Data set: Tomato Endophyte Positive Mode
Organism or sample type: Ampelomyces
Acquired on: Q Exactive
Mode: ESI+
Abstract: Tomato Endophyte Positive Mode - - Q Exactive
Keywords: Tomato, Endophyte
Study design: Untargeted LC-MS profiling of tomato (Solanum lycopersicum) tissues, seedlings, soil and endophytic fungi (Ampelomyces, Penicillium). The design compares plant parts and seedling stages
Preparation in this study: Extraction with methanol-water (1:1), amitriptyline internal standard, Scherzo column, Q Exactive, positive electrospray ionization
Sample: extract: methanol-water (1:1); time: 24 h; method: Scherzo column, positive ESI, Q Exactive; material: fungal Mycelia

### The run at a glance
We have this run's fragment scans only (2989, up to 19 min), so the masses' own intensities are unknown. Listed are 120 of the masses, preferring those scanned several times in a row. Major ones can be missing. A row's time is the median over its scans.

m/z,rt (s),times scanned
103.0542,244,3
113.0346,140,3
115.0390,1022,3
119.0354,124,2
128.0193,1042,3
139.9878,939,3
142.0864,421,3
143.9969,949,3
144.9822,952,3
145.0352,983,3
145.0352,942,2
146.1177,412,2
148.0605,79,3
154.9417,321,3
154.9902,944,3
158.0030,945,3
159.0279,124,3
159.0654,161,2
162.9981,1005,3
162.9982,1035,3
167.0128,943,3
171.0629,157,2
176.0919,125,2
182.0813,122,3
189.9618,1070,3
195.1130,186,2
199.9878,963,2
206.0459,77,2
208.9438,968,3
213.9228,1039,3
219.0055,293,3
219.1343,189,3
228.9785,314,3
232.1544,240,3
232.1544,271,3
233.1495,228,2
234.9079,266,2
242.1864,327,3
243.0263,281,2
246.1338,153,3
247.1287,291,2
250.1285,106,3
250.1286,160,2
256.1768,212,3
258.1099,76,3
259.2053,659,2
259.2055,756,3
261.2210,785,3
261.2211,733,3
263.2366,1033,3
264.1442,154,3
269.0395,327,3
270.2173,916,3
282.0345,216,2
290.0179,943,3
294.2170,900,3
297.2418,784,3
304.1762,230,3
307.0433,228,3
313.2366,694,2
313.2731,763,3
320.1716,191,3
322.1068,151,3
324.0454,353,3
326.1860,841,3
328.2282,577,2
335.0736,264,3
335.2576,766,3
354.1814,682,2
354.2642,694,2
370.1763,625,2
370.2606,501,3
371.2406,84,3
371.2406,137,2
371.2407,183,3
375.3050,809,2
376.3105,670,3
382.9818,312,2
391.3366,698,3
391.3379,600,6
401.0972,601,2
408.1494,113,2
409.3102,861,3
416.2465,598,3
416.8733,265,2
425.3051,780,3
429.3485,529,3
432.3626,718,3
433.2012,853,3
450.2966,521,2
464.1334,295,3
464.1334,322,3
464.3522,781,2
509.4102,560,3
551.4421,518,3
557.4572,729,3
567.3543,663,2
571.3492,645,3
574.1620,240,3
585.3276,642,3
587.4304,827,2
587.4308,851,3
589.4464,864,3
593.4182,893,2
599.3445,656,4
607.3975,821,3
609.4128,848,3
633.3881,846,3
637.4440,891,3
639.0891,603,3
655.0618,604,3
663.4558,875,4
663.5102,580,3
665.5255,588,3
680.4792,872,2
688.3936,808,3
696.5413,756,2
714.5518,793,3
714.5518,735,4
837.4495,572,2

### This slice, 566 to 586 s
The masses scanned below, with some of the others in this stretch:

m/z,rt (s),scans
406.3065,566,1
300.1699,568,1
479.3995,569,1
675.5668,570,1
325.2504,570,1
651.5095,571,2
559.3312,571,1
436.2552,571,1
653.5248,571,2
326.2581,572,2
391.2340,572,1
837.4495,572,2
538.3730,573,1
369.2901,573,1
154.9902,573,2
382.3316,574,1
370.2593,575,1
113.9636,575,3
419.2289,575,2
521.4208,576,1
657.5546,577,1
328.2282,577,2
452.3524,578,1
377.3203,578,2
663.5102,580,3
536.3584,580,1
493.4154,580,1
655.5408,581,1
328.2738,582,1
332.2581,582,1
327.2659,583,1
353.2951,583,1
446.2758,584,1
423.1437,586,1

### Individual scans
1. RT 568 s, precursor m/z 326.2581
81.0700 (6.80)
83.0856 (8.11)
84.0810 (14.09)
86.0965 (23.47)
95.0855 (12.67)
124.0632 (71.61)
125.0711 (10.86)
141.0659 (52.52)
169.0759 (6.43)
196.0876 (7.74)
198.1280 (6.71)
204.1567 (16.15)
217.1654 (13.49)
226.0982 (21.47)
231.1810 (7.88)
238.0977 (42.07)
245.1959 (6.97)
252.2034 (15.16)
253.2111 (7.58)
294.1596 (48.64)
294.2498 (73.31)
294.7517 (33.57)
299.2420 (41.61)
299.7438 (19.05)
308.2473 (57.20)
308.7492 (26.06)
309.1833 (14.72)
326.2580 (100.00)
Mass differences fit H2O to 308.2473. Low-mass fragments fit 125.0711 C6H9N2O+, 95.0855 C7H11+, 86.0965 C5H12N+, 84.0810 C5H10N+, 83.0856 C6H11+, 81.0700 C6H9+.

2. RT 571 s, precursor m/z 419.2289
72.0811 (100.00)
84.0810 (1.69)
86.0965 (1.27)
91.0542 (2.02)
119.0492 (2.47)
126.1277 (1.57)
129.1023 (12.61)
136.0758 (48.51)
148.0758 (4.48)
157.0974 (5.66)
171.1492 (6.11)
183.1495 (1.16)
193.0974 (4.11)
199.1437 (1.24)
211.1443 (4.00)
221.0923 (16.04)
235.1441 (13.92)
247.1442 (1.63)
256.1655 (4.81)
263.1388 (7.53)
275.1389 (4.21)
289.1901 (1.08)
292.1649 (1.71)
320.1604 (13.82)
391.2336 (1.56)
C21H31N4O5+; most likely C21H30N4O5 as [M+H]+. No structure assigned. Likely class: Carboxylic acids and derivatives.
Candidates for C21H30N4O5 [M+H]+, with the chance of each:
CC(C)C1NC(=O)CNC(=O)C(Cc2ccc(O)cc2)NC(=O)C(C(C)C)NC1=O (in silico) 17%
CC(C)C1NC(=O)C(Cc2ccc(O)cc2)NC(=O)CNC(=O)C(C(C)C)NC1=O (in silico) 7%
none of these 76%
Peak formulas, by exact mass:
72.0811: C4H10N+
129.1023: C6H13N2O+
136.0758: C8H10NO+
148.0758: C9H10NO+
157.0974: C7H13N2O2+
171.1492: C9H19N2O+
193.0974: C10H13N2O2+
211.1443: C11H19N2O2+
221.0923: C11H13N2O3+
235.1441: C13H19N2O2+
256.1655: C12H22N3O3+
263.1388: C14H19N2O3+
275.1389: C15H19N2O3+
320.1604: C16H22N3O4+ loss of C5H9NO

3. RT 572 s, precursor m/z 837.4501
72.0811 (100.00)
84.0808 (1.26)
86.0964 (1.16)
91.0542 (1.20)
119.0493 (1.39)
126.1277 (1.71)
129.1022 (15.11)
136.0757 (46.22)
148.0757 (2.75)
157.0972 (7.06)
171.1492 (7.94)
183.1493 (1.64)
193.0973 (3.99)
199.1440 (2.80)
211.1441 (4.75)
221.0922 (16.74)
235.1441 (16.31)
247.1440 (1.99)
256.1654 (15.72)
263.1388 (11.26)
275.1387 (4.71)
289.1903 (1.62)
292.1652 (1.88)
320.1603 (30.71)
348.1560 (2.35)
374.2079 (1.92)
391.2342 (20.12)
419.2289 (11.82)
Comes out with scan 2, and together they fit one molecule, C21H30N4O5, as [M+H]+ there and [2M+H]+ here. So this ion is probably C42H61N8O10+.
Peak formulas, by exact mass:
72.0811: C4H10N+
129.1022: C6H13N2O+
136.0757: C8H10NO+
157.0972: C7H13N2O2+
171.1492: C9H19N2O+
211.1441: C11H19N2O2+
221.0922: C11H13N2O3+
235.1441: C13H19N2O2+
256.1654: C12H22N3O3+
263.1388: C14H19N2O3+
275.1387: C15H19N2O3+
320.1603: C16H22N3O4+

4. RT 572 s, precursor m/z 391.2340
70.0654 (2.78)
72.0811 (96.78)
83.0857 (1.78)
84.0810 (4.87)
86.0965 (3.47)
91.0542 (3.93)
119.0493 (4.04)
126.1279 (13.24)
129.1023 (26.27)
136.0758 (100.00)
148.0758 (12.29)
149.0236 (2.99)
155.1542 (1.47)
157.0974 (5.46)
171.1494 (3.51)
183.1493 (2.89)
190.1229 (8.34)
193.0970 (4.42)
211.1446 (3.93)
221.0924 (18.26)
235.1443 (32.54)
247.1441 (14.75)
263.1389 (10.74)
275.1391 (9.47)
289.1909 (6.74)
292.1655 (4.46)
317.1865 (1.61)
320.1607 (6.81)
The ion is C20H31N4O4+. Likely class: Carboxylic acids and derivatives.
Peak formulas, by exact mass:
72.0811: C4H10N+
84.0810: C5H10N+
119.0493: C8H7O+
126.1279: C8H16N+
129.1023: C6H13N2O+
136.0758: C8H10NO+
148.0758: C9H10NO+
157.0974: C7H13N2O2+
190.1229: C12H16NO+
193.0970: C10H13N2O2+
221.0924: C11H13N2O3+
235.1443: C13H19N2O2+
247.1441: C14H19N2O2+
263.1389: C14H19N2O3+
275.1391: C15H19N2O3+
289.1909: C17H25N2O2+
292.1655: C15H22N3O3+ loss of C5H9NO
320.1607: C16H22N3O4+ loss of C4H9N

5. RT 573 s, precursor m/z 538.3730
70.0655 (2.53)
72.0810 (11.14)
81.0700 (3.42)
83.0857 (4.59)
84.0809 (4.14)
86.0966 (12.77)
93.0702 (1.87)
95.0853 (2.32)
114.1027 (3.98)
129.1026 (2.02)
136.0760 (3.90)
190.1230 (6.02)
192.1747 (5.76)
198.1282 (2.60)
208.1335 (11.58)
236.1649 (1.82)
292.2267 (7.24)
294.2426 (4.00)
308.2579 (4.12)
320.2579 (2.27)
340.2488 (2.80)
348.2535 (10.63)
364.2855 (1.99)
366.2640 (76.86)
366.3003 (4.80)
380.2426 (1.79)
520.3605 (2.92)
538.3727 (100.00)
Formula C30H51NO7 ([M+H]+), rings plus double bonds: 6. No structure assigned.
Peak formulas, by exact mass:
72.0810: C4H10N+
81.0700: C6H9+
83.0857: C6H11+
84.0809: C5H10N+
86.0966: C5H12N+
136.0760: C8H10NO+
190.1230: C12H16NO+
192.1747: C13H22N+
208.1335: C12H18NO2+
292.2267: C18H30NO2+
294.2426: C18H32NO2+
308.2579: C19H34NO2+
348.2535: C21H34NO3+
366.2640: C21H36NO4+
366.3003: C22H40NO3+
538.3727: C30H52NO7+ precursor

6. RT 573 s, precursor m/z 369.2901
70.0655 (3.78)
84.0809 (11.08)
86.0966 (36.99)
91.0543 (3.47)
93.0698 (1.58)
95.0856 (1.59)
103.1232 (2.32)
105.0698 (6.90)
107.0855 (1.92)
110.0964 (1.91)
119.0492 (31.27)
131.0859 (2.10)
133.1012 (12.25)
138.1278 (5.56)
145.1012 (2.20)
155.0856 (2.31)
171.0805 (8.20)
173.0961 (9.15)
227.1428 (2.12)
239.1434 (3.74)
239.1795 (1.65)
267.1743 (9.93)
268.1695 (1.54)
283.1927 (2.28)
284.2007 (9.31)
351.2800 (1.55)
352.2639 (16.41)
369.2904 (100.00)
The ion is C24H37N2O+.
Peak formulas, by exact mass:
70.0655: C4H8N+
84.0809: C5H10N+
86.0966: C5H12N+
91.0543: C7H7+
93.0698: C7H9+
95.0856: C7H11+
103.1232: C5H15N2+
105.0698: C8H9+
107.0855: C8H11+
110.0964: C7H12N+
119.0492: C8H7O+
131.0859: C10H11+
133.1012: C10H13+
138.1278: C9H16N+
145.1012: C11H13+
155.0856: C12H11+
171.0805: C12H11O+
173.0961: C12H13O+
227.1428: C16H19O+
239.1434: C17H19O+
239.1795: C18H23+
267.1743: C19H23O+
268.1695: C18H22NO+
284.2007: C19H26NO+ loss of C5H11N
351.2800: C24H35N2+ loss of H2O
352.2639: C24H34NO+ loss of NH3
369.2904: C24H37N2O+ precursor

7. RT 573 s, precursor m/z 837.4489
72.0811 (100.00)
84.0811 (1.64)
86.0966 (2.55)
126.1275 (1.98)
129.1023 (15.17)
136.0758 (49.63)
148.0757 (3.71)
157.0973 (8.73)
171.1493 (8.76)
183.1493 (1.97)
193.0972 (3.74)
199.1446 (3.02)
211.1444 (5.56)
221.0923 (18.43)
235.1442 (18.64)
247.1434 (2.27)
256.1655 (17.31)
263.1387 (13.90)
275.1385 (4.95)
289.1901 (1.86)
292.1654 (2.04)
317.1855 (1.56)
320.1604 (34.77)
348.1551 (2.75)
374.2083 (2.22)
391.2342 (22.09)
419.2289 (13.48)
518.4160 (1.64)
Elutes with scan 2, and together they fit one molecule, C21H30N4O5, as [M+H]+ there and [2M+H]+ here. So this ion is probably C42H61N8O10+.
Peak formulas, by exact mass:
72.0811: C4H10N+
129.1023: C6H13N2O+
136.0758: C8H10NO+
157.0973: C7H13N2O2+
171.1493: C9H19N2O+
211.1444: C11H19N2O2+
221.0923: C11H13N2O3+
235.1442: C13H19N2O2+
256.1655: C12H22N3O3+
263.1387: C14H19N2O3+
275.1385: C15H19N2O3+
320.1604: C16H22N3O4+

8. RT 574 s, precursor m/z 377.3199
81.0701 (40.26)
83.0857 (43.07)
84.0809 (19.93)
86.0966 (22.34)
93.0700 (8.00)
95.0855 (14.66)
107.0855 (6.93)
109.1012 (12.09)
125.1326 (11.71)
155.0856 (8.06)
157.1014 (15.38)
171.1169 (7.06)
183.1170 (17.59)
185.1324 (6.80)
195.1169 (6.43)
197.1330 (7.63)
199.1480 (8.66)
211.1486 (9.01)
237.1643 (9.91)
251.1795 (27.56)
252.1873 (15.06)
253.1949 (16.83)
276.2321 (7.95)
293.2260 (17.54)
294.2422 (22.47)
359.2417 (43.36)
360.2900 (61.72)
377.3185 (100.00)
Low-mass fragments fit 171.1169 C13H15+, 157.1014 C12H13+, 155.0856 C12H11+, 125.1326 C9H17+, 109.1012 C8H13+, 107.0855 C8H11+, 95.0855 C7H11+, 93.0700 C7H9+, 86.0966 C5H12N+, 84.0809 C5H10N+, 83.0857 C6H11+, 81.0701 C6H9+.

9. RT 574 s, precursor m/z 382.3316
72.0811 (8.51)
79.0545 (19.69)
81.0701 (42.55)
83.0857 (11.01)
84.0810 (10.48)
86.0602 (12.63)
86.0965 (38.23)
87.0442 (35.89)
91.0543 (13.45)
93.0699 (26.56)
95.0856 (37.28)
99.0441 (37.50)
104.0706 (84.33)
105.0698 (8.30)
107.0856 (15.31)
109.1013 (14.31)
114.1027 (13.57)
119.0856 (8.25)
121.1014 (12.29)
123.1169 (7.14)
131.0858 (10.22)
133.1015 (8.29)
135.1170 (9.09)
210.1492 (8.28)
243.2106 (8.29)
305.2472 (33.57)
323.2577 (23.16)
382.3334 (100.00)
The ion is C23H44NO3+.
Peak formulas, by exact mass:
72.0811: C4H10N+
79.0545: C6H7+
81.0701: C6H9+
83.0857: C6H11+
84.0810: C5H10N+
86.0602: C4H8NO+
86.0965: C5H12N+
87.0442: C4H7O2+
91.0543: C7H7+
93.0699: C7H9+
95.0856: C7H11+
99.0441: C5H7O2+
104.0706: C4H10NO2+
105.0698: C8H9+
107.0856: C8H11+
109.1013: C8H13+
119.0856: C9H11+
121.1014: C9H13+
123.1169: C9H15+
131.0858: C10H11+
133.1015: C10H13+
135.1170: C10H15+
210.1492: C12H20NO2+
305.2472: C20H33O2+
323.2577: C20H35O3+ loss of C3H9N
382.3334: C23H44NO3+ precursor

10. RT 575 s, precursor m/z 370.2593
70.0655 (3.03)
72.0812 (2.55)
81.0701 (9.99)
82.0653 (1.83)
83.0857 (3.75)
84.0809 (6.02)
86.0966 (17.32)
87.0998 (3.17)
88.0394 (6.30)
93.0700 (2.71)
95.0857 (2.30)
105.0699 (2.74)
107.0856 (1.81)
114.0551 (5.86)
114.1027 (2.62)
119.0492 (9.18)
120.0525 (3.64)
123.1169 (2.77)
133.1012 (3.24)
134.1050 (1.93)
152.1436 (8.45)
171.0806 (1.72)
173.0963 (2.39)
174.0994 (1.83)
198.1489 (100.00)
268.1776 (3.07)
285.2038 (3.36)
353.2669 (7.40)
Ion formula probably C20H36NO5+.
Peak formulas, by exact mass:
81.0701: C6H9+
84.0809: C5H10N+
86.0966: C5H12N+
88.0394: C3H6NO2+
114.0551: C5H8NO2+
119.0492: C8H7O+
152.1436: C10H18N+
198.1489: C11H20NO2+

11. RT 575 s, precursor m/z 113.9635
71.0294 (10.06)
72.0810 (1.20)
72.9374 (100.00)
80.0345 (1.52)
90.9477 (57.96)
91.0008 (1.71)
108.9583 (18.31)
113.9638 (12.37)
Likely iron adduct ion: FeC2H4NO+.

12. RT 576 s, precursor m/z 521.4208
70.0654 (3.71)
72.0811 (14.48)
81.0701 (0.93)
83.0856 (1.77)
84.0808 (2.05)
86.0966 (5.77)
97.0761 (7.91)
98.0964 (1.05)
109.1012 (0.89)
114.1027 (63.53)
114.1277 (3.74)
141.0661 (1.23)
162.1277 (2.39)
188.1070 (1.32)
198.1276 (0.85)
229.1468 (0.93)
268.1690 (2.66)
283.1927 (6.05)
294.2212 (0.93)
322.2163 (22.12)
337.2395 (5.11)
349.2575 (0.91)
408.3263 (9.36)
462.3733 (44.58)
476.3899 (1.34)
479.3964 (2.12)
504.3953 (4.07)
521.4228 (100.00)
Tentative formulas, best first: C33H53N4O+, score 0.51. If right, neutral C33H52N4O, [M+H]+. If C33H53N4O+: fragment formulas: 504.3953 C33H50N3O+, 462.3733 C32H48NO+, 408.3263 C28H42NO+, 337.2395 C21H29N4+, 322.2163 C22H28NO+, 283.1927 C17H23N4+, 268.1690 C18H22NO+, 114.1277 C7H16N+, 114.1027 C5H12N3+, 97.0761 C5H9N2+, 86.0966 C5H12N+, 72.0811 C4H10N+, 70.0654 C4H8N+.

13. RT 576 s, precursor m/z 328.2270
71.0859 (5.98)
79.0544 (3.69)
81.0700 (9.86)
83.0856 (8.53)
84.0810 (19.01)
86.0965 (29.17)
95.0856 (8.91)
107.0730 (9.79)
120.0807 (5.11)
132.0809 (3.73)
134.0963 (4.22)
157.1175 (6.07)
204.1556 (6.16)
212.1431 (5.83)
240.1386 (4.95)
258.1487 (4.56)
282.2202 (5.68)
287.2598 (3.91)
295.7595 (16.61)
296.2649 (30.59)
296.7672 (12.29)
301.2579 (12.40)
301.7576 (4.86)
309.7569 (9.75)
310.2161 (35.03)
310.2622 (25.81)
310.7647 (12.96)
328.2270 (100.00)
Mass differences fit H2O to 310.2161. Low-mass fragments fit 134.0963 C9H12N+, 132.0809 C9H10N+, 120.0807 C8H10N+, 95.0856 C7H11+, 86.0965 C5H12N+, 84.0810 C5H10N+, 83.0856 C6H11+, 81.0700 C6H9+, 79.0544 C6H7+, 71.0859 C5H11+.

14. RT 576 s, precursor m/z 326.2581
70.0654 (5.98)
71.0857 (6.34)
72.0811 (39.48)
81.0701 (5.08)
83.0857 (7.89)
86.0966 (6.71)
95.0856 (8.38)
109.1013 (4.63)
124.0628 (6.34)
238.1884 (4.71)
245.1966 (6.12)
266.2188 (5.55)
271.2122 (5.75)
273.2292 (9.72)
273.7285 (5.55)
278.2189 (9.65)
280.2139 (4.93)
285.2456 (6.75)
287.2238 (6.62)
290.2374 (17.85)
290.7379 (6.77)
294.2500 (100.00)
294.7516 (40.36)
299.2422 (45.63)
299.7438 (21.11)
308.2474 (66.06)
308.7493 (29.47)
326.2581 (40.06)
Mass differences fit H2O to 308.2474, 2 H2O to 290.2374. Low-mass fragments fit 95.0856 C7H11+, 86.0966 C5H12N+, 83.0857 C6H11+, 81.0701 C6H9+, 72.0811 C4H10N+, 71.0857 C5H11+, 70.0654 C4H8N+.

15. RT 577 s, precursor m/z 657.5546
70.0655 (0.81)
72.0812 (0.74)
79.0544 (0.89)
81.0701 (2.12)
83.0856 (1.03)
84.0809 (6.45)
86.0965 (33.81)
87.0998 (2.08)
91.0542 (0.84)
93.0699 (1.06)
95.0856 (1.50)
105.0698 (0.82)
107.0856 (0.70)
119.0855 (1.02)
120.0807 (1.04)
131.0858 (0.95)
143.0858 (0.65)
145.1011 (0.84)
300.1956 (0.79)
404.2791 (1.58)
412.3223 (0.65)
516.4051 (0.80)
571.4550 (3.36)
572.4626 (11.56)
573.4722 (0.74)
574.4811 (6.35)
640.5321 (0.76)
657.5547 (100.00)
Tentative formulas, best first: C36H73N4O6+, score 0.19. Low-mass fragments fit 86.0965 C5H12N+, 84.0809 C5H10N+, 81.0701 C6H9+.

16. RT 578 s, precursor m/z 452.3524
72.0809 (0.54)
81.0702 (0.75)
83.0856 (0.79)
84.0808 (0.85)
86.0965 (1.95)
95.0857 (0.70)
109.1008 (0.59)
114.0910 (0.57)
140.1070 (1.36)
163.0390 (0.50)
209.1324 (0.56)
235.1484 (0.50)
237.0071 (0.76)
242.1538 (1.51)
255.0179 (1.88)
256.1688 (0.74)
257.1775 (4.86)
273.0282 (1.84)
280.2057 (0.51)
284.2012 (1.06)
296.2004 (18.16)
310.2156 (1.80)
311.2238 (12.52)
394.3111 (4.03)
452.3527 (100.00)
Ion formula probably C30H46NO2+.
Candidates for C30H45NO2 [M+H]+, with the chance of each:
5-(5-heptyl-1,3-dioxan-2-yl)-2-(2-octan-4-ylphenyl)pyridine, CCCCCCCC1COC(c2ccc(-c3ccccc3C(CCC)CCCC)nc2)OC1 10%
none of these 90%
Peak formulas, by exact mass:
81.0702: C6H9+
83.0856: C6H11+
84.0808: C5H10N+
86.0965: C5H12N+
140.1070: C8H14NO+
242.1538: C16H20NO+
256.1688: C17H22NO+
257.1775: C17H23NO+•
284.2012: C19H26NO+
296.2004: C20H26NO+
310.2156: C21H28NO+
311.2238: C21H29NO+•
394.3111: C27H40NO+ loss of C3H6O
452.3527: C30H46NO2+ precursor

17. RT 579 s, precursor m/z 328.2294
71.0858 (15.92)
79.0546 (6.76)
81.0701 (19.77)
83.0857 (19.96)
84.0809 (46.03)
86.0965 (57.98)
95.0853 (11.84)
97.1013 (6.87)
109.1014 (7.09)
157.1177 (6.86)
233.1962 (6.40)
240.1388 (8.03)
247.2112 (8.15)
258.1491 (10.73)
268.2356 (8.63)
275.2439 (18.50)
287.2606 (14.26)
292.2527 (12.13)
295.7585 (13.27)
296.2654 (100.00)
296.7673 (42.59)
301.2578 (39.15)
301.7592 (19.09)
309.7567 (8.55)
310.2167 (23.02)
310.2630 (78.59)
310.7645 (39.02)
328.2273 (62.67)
Mass differences fit HCl to 292.2527. Low-mass fragments fit 109.1014 C8H13+, 97.1013 C7H13+, 95.0853 C7H11+, 86.0965 C5H12N+, 84.0809 C5H10N+, 83.0857 C6H11+, 81.0701 C6H9+, 79.0546 C6H7+, 71.0858 C5H11+.

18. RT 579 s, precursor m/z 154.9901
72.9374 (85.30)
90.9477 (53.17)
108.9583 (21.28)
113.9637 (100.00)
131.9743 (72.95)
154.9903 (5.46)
Reads as inorganic or metal-containing ion.

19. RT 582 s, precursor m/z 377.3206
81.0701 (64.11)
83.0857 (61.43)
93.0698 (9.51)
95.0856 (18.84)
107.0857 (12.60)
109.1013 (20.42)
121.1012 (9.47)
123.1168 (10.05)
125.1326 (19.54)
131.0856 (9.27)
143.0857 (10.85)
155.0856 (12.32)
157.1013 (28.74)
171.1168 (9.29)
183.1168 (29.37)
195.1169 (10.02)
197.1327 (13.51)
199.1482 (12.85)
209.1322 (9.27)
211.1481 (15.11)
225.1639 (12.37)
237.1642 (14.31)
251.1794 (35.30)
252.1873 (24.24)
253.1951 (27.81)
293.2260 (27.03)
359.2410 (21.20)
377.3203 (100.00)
Low-mass fragments fit 171.1168 C13H15+, 157.1013 C12H13+, 155.0856 C12H11+, 143.0857 C11H11+, 131.0856 C10H11+, 125.1326 C9H17+, 123.1168 C9H15+, 121.1012 C9H13+, 109.1013 C8H13+, 107.0857 C8H11+, 95.0856 C7H11+, 93.0698 C7H9+, 83.0857 C6H11+, 81.0701 C6H9+.

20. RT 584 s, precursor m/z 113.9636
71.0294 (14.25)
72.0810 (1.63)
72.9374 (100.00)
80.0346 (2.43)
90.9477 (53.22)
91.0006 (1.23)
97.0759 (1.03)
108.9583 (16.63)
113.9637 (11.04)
Likely iron adduct ion: FeC2H4NO+.

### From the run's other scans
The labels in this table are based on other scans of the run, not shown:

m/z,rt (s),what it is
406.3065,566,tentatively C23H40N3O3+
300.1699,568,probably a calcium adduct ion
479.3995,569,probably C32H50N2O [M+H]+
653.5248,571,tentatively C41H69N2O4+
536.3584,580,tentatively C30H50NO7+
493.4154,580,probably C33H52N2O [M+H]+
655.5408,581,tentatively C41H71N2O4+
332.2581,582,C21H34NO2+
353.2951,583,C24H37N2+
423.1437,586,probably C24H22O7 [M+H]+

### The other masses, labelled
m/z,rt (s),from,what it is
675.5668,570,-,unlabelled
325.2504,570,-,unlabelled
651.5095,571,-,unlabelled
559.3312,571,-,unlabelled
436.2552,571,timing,probably [M+NH4]+ of the molecule that gives 419.2289 (C21H30N4O5)
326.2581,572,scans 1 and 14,unlabelled
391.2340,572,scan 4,C20H31N4O4+
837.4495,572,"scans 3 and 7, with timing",probably [2M+H]+ of the molecule that gives 419.2289 (C21H30N4O5)
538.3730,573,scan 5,probably C30H51NO7 [M+H]+
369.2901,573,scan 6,C24H37N2O+
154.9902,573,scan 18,probably an inorganic or metal-containing ion
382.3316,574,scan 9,C23H44NO3+
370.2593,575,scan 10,tentatively C20H36NO5+
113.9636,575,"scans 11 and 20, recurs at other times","probably an iron adduct ion (perhaps background, or a peak's tail)"
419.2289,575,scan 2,probably C21H30N4O5 [M+H]+
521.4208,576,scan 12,unlabelled
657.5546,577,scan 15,unlabelled
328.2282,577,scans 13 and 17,unlabelled
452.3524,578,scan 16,tentatively C30H46NO2+
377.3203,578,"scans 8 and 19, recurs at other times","unlabelled (perhaps background, or a peak's tail)"
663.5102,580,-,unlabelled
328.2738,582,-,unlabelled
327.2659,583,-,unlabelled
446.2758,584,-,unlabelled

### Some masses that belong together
- At 575 s, 3 masses probably come from one molecule, C21H30N4O5: 419.2289 [M+H]+, 436.2552 [M+NH4]+ and 837.4495 [2M+H]+.